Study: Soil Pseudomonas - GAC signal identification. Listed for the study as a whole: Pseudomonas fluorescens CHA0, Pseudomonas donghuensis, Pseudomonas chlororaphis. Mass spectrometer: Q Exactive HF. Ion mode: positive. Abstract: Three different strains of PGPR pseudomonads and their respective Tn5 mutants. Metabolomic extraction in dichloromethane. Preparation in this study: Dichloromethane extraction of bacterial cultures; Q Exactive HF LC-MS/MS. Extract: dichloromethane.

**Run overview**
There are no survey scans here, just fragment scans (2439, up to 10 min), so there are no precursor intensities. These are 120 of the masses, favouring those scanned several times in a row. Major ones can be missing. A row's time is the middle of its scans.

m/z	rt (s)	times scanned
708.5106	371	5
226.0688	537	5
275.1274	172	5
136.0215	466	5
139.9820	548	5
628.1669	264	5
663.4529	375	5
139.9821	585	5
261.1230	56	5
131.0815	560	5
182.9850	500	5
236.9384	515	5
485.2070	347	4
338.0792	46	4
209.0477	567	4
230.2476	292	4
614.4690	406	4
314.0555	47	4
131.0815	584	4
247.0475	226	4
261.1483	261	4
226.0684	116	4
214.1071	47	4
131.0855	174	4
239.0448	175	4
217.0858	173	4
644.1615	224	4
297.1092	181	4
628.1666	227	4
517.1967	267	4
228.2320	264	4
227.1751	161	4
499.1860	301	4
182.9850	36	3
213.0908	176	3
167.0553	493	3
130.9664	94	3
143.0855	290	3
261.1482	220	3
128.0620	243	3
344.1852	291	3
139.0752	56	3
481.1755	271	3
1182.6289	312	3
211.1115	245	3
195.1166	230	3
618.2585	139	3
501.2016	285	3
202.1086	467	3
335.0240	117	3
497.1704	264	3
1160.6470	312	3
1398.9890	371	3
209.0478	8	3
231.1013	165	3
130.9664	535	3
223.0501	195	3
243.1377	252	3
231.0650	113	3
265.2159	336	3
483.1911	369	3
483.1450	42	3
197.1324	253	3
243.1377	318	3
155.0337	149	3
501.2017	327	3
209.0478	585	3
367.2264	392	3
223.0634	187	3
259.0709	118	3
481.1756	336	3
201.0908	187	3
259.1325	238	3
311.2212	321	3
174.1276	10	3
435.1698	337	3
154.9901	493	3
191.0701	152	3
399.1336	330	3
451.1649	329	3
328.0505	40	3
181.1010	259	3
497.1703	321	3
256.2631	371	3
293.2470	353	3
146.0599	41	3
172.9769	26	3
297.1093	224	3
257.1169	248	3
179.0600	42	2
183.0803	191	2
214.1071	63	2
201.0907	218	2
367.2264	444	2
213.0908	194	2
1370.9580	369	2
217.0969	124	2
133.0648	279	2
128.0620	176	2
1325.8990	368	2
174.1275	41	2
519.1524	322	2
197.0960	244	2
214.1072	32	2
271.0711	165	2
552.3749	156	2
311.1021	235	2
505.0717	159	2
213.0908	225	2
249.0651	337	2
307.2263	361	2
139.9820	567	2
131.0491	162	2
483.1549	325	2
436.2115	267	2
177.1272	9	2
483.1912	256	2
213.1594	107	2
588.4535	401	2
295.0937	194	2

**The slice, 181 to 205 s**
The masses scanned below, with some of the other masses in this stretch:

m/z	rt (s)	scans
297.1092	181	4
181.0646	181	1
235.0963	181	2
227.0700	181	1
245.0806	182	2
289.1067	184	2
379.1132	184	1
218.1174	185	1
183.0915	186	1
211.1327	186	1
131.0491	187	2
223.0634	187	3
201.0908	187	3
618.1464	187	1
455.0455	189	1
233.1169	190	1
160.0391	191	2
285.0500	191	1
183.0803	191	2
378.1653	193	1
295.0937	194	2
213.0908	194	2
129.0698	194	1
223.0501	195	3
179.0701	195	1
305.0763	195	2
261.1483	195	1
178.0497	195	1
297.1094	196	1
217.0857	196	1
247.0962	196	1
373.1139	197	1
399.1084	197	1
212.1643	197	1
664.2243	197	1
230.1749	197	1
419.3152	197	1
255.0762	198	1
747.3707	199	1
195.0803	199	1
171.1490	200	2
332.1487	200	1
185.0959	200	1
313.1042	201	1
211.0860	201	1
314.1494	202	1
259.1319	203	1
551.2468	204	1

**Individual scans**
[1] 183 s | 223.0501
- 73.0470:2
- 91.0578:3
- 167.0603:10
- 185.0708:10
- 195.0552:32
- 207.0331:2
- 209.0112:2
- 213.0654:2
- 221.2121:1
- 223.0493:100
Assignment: Ion C13H7N2O2+, likely [M+H]+ of C13H6N2O2; structure open.
Annotated peaks:
167.0603 = C11H7N2+ loss of C2O2
195.0552 = C12H7N2O+ loss of CO
223.0493 = C13H7N2O2+ precursor
Chance of each structure:
6-hydroxyphenazine-1-carboxylic acid, O=C(O)c1cccc2nc3c(O)cccc3nc12 as [M+H-H2O]+ 0.06
O=C1OC=c2c1ncc1c2=c2ccccc2=N1 as [M+H]+ 0.04
other 0.90

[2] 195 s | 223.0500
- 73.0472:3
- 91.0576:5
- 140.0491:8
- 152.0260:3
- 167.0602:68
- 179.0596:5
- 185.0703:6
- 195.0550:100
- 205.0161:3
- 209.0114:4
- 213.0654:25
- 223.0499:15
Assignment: Ion C13H7N2O2+, likely [M+H]+ of C13H6N2O2; structure open.
Annotated peaks:
140.0491 = C10H6N+ loss of C3HNO2
167.0602 = C11H7N2+ loss of C2O2
179.0596 = C12H7N2+ loss of CO2
195.0550 = C12H7N2O+ loss of CO
223.0499 = C13H7N2O2+ precursor
Chance of each structure:
6-hydroxyphenazine-1-carboxylic acid, O=C(O)c1cccc2nc3c(O)cccc3nc12 as [M+H-H2O]+ 0.06
O=C1OC=c2c1ncc1c2=c2ccccc2=N1 as [M+H]+ 0.04
other 0.90

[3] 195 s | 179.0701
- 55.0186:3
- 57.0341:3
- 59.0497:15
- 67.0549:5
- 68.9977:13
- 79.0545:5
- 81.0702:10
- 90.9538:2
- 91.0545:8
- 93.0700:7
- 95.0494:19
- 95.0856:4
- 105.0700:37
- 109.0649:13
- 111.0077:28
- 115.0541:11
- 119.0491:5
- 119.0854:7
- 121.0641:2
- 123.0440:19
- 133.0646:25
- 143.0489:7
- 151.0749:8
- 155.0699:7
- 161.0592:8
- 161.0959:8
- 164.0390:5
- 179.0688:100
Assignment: Ion C10H11O3+, likely [M+H]+ of C10H10O3; structure open.
Annotated peaks:
55.0186 = C3H3O+ loss of C7H8O2
57.0341 = C3H5O+ loss of C7H6O2
59.0497 = C3H7O+ loss of C7H4O2
67.0549 = C5H7+ loss of C5H4O3
68.9977 = C3HO2+ loss of C7H10O
79.0545 = C6H7+ loss of C4H4O3
81.0702 = C6H9+ loss of C4H2O3
91.0545 = C7H7+ loss of C3H4O3
93.0700 = C7H9+ loss of C3H2O3
95.0494 = C6H7O+ loss of C4H4O2
95.0856 = C7H11+ loss of C3O3
105.0700 = C8H9+ loss of C2H2O3
109.0649 = C7H9O+ loss of C3H2O2
111.0077 = C5H3O3+ loss of C5H8
115.0541 = C9H7+ loss of CH2O2 + H2O
119.0491 = C8H7O+ loss of C2H4O2
121.0641 = C8H9O+ loss of C2H2O2
123.0440 = C7H7O2+ loss of C3H4O
133.0646 = C9H9O+ loss of CH2O2
143.0489 = C10H7O+ loss of 2 H2O
151.0749 = C9H11O2+ loss of CO
161.0592 = C10H9O2+ loss of H2O
179.0688 = C10H11O3+ precursor

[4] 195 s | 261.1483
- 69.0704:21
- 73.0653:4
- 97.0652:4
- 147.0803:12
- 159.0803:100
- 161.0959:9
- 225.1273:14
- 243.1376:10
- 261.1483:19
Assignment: Composition C16H21O3+; not identified further.
Annotated peaks:
69.0704 = C5H9+ loss of C11H12O3
147.0803 = C10H11O+ loss of C6H10O2
159.0803 = C11H11O+ loss of C5H10O2
161.0959 = C11H13O+ loss of C5H8O2
225.1273 = C16H17O+ loss of 2 H2O
243.1376 = C16H19O2+ loss of H2O
261.1483 = C16H21O3+ precursor

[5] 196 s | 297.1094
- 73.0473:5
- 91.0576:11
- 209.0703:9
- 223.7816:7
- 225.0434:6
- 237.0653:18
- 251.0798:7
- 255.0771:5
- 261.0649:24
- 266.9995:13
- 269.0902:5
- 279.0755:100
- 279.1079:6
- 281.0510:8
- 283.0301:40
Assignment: Composition C16H18NaO4+; not identified further. This ion alone may not settle the call. Some main peaks are unassigned, so the spectrum may be mixed.

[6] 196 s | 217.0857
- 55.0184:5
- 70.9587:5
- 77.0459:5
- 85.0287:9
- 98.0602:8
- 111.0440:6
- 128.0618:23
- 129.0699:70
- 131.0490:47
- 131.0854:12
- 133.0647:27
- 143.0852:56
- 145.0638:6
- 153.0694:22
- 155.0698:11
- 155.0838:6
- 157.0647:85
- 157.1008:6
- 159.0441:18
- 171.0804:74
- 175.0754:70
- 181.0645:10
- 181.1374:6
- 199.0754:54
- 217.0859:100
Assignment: Composition C13H13O3+; not identified further.
Annotated peaks:
55.0184 = C3H3O+ loss of C10H10O2
85.0287 = C4H5O2+ loss of C9H8O
111.0440 = C6H7O2+ loss of C7H6O
128.0618 = C10H8+•
129.0699 = C10H9+ loss of C3H4O3
131.0490 = C9H7O+ loss of C4H6O2
131.0854 = C10H11+ loss of C3H2O3
133.0647 = C9H9O+ loss of C4H4O2
143.0852 = C11H11+ loss of C2H2O3
153.0694 = C12H9+ loss of CH2O2 + H2O
157.0647 = C11H9O+ loss of C2H4O2
159.0441 = C10H7O2+ loss of C3H6O
171.0804 = C12H11O+ loss of CH2O2
175.0754 = C11H11O2+ loss of C2H2O
181.0645 = C13H9O+ loss of 2 H2O
199.0754 = C13H11O2+ loss of H2O
217.0859 = C13H13O3+ precursor

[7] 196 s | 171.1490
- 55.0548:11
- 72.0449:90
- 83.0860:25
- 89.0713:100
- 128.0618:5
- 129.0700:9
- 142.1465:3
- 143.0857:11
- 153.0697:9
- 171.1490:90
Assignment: Ion C9H19N2O+, likely [M+H]+ of C9H18N2O; structure open.
Annotated peaks:
55.0548 = C4H7+ loss of C5H12N2O
72.0449 = C3H6NO+ loss of C6H13N
83.0860 = C6H11+ loss of C3H8N2O
89.0713 = C3H9N2O+ loss of C6H10
171.1490 = C9H19N2O+ precursor
Chance of each structure for C9H18N2O [M+H]+:
3-Cyclohexyl-1,1-dimethylurea, CN(C)C(=O)NC1CCCCC1 0.27
other 0.73

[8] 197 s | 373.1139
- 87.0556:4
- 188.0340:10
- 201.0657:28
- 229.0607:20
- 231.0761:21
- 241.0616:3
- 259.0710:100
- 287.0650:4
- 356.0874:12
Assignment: Ion C17H17N4O6+, likely [M+H]+ of C17H16N4O6; structure open.
Annotated peaks:
188.0340 = C10H6NO3+ loss of C7H11N3O3
201.0657 = C11H9N2O2+ loss of C6H8N2O4
229.0607 = C12H9N2O3+ loss of C5H8N2O3
231.0761 = C12H11N2O3+ loss of C5H6N2O3
259.0710 = C13H11N2O4+ loss of C4H6N2O2
356.0874 = C17H14N3O6+ loss of NH3

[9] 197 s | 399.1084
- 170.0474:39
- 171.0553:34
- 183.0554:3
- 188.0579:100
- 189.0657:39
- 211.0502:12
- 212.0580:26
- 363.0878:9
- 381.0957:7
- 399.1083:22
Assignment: Tentative formulas, best first: C22H15N4O4+ 0.86. Top candidate: [M+H]+ of C22H14N4O4. If C22H15N4O4+: assigned ions: 211.0502 C12H7N2O2+, 189.0657 C10H9N2O2+, 171.0553 C10H7N2O+.

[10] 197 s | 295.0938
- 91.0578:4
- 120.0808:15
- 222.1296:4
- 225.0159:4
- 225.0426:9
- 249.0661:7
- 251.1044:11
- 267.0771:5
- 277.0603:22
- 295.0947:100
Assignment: Neutral losses: CO2 to 251.1044. Low-mass fragments fit 120.0808 C8H10N+.

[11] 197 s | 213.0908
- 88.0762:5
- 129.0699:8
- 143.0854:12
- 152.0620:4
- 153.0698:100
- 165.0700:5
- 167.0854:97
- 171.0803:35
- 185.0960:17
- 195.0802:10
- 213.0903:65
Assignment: Composition C14H13O2+; not identified further.
Annotated peaks:
129.0699 = C10H9+ loss of C4H4O2
143.0854 = C11H11+ loss of C3H2O2
153.0698 = C12H9+ loss of C2H4O2
165.0700 = C13H9+ loss of CH4O2
167.0854 = C13H11+ loss of CH2O2
171.0803 = C12H11O+ loss of C2H2O
185.0960 = C13H13O+ loss of CO
195.0802 = C14H11O+ loss of H2O
213.0903 = C14H13O2+ precursor

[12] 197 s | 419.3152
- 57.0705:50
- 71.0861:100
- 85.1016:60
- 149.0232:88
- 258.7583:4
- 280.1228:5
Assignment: Ion C26H43O4+, likely [M+H]+ of C26H42O4; structure open. Class: Benzene and substituted derivatives.
Annotated peaks:
57.0705 = C4H9+
71.0861 = C5H11+
85.1016 = C6H13+
149.0232 = C8H5O3+

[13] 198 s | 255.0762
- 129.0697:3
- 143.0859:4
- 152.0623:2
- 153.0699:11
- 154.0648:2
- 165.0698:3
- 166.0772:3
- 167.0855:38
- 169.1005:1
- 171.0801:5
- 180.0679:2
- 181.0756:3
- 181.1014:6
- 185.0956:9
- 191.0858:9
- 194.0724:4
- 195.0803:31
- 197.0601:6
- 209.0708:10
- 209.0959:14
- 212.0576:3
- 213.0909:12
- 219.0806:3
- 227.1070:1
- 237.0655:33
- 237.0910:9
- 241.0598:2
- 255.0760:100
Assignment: Ion C14H11N2O3+, likely [M+H]+ of C14H10N2O3; structure open.
Annotated peaks:
129.0697 = C10H9+ loss of C4H2N2O3
143.0859 = C11H11+ loss of C3N2O3
153.0699 = C12H9+ loss of C2H2N2O3
154.0648 = C11H8N+ loss of C3H3NO3
165.0698 = C13H9+ loss of CH2N2O3
167.0855 = C13H11+ loss of CN2O3
171.0801 = C12H11O+ loss of C2N2O2
181.0756 = C12H9N2+ loss of C2H2O3
197.0601 = C13H9O2+ loss of CH2N2O
209.0708 = C13H9N2O+ loss of CH2O2
237.0655 = C14H9N2O2+ loss of H2O
255.0760 = C14H11N2O3+ precursor
Chance of each structure for C14H10N2O3 [M+H]+:
6-methoxyphenazine-1-carboxylic acid, COc1cccc2nc3c(C(=O)O)cccc3nc12 0.14
6-(hydroxymethyl)phenazine-1-carboxylic acid, O=C(O)c1cccc2nc3c(CO)cccc3nc12 0.03
other 0.83

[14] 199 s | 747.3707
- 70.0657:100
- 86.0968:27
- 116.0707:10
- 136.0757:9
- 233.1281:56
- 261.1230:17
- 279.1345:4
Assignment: Composition C39H51N6O9+; not identified further. Class: Polypeptides.
Annotated peaks:
70.0657 = C4H8N+
86.0968 = C5H12N+
116.0707 = C5H10NO2+
136.0757 = C8H10NO+
233.1281 = C13H17N2O2+
261.1230 = C14H17N2O3+

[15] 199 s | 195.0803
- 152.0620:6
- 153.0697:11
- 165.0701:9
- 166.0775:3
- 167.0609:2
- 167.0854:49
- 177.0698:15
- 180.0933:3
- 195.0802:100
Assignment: Composition C14H11O+; not identified further. Possibly formed in the source.
Annotated peaks:
152.0620 = C12H8+•
153.0697 = C12H9+ loss of C2H2O
165.0701 = C13H9+ loss of CH2O
167.0854 = C13H11+ loss of CO
177.0698 = C14H9+ loss of H2O
195.0802 = C14H11O+ precursor

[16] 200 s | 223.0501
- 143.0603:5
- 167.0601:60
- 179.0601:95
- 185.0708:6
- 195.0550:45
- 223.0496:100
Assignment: Ion C13H7N2O2+, likely [M+H]+ of C13H6N2O2; structure open.
Annotated peaks:
167.0601 = C11H7N2+ loss of C2O2
179.0601 = C12H7N2+ loss of CO2
195.0550 = C12H7N2O+ loss of CO
223.0496 = C13H7N2O2+ precursor
Chance of each structure:
5-oxochromeno[4,3-b]pyridine-9-carbonitrile, N#Cc1ccc2oc(=O)c3cccnc3c2c1 as [M+H]+ 0.12
2-Hydroxyphenanzine-1-Carboxylic acid, O=C(O)c1c(O)ccc2nc3ccccc3nc12 as [M+H-H2O]+ 0.03
O=c1oc2c(c3c1=c1ccccc1=N3)C=CN=2 as [M+H]+ (in silico) 0.03
other 0.82

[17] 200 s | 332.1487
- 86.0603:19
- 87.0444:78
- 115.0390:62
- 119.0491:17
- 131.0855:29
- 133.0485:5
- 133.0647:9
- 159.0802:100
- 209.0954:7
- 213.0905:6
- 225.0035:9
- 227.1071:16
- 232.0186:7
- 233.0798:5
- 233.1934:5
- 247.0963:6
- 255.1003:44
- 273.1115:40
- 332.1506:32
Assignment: Ion C18H22NO5+, likely [M+H]+ of C18H21NO5; structure open.
Annotated peaks:
86.0603 = C4H8NO+
87.0444 = C4H7O2+
115.0390 = C5H7O3+
119.0491 = C8H7O+
131.0855 = C10H11+
133.0647 = C9H9O+ loss of C9H13NO4
159.0802 = C11H11O+ loss of C7H11NO4
209.0954 = C15H13O+ loss of C3H9NO4
213.0905 = C14H13O2+ loss of C4H9NO3
227.1071 = C15H15O2+ loss of C3H7NO3
247.0963 = C14H15O4+ loss of C4H7NO
273.1115 = C16H17O4+ loss of C2H5NO
332.1506 = C18H22NO5+ precursor

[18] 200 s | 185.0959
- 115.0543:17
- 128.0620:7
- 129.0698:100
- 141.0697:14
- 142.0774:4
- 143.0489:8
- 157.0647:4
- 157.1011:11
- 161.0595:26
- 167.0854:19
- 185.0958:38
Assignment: Composition C13H13O+; not identified further.
Annotated peaks:
115.0543 = C9H7+ loss of C4H6O
129.0698 = C10H9+ loss of C3H4O
141.0697 = C11H9+ loss of C2H4O
143.0489 = C10H7O+ loss of C3H6
157.1011 = C12H13+ loss of CO
167.0854 = C13H11+ loss of H2O
185.0958 = C13H13O+ precursor

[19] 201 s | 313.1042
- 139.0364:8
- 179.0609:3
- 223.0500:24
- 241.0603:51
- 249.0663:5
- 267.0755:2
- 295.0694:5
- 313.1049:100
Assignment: Not annotated.

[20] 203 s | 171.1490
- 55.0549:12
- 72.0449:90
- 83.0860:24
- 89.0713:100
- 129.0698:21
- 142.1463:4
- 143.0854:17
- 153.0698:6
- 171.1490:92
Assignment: Ion C9H19N2O+, likely [M+H]+ of C9H18N2O; structure open.
Annotated peaks:
55.0549 = C4H7+ loss of C5H12N2O
72.0449 = C3H6NO+ loss of C6H13N
83.0860 = C6H11+ loss of C3H8N2O
89.0713 = C3H9N2O+ loss of C6H10
171.1490 = C9H19N2O+ precursor
Chance of each structure for C9H18N2O [M+H]+:
3-Cyclohexyl-1,1-dimethylurea, CN(C)C(=O)NC1CCCCC1 0.48
other 0.52

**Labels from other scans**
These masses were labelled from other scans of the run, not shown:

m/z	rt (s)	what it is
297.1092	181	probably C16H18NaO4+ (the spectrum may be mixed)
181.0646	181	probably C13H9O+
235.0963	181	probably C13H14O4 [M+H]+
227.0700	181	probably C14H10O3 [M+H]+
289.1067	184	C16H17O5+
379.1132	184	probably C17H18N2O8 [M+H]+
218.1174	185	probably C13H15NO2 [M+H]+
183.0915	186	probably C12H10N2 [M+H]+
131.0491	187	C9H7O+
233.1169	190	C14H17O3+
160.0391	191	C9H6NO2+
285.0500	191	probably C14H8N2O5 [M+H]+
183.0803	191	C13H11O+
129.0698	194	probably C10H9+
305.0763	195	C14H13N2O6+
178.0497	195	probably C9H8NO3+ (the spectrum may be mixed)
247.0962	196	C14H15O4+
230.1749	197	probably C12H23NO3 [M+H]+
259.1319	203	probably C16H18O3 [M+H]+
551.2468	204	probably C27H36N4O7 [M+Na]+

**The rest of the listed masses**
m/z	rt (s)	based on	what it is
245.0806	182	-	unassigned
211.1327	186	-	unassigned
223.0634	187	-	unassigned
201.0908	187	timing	probably [M+H-NH3]+ of the molecule that gives 218.1174 (C13H15NO2)
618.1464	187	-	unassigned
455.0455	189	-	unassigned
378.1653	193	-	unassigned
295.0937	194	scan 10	unassigned
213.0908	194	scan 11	C14H13O2+
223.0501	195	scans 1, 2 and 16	probably C13H6N2O2 [M+H]+
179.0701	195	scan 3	probably C10H10O3 [M+H]+
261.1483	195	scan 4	C16H21O3+
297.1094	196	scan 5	probably C16H18NaO4+ (the spectrum may be mixed)
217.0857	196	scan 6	C13H13O3+
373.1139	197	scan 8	probably C17H16N4O6 [M+H]+
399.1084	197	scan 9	unassigned
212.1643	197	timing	probably [M+H-H2O]+ of the molecule that gives 230.1749 (C12H23NO3)
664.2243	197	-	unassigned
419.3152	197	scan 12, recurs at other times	probably C26H42O4 [M+H]+ (perhaps background, or a peak's tail)
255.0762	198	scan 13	probably C14H10N2O3 [M+H]+
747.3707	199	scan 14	C39H51N6O9+
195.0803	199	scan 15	C14H11O+
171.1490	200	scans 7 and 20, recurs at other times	probably C9H18N2O [M+H]+ (perhaps background, or a peak's tail)
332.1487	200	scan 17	probably C18H21NO5 [M+H]+
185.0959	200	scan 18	C13H13O+
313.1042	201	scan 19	unassigned
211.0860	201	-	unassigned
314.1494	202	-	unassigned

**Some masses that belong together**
- At 185 s, 2 masses probably come from one molecule, C13H15NO2: 218.1174 [M+H]+ and 201.0908 [M+H-NH3]+.
- At 197 s, 2 masses probably come from one molecule, C12H23NO3: 230.1749 [M+H]+ and 212.1643 [M+H-H2O]+.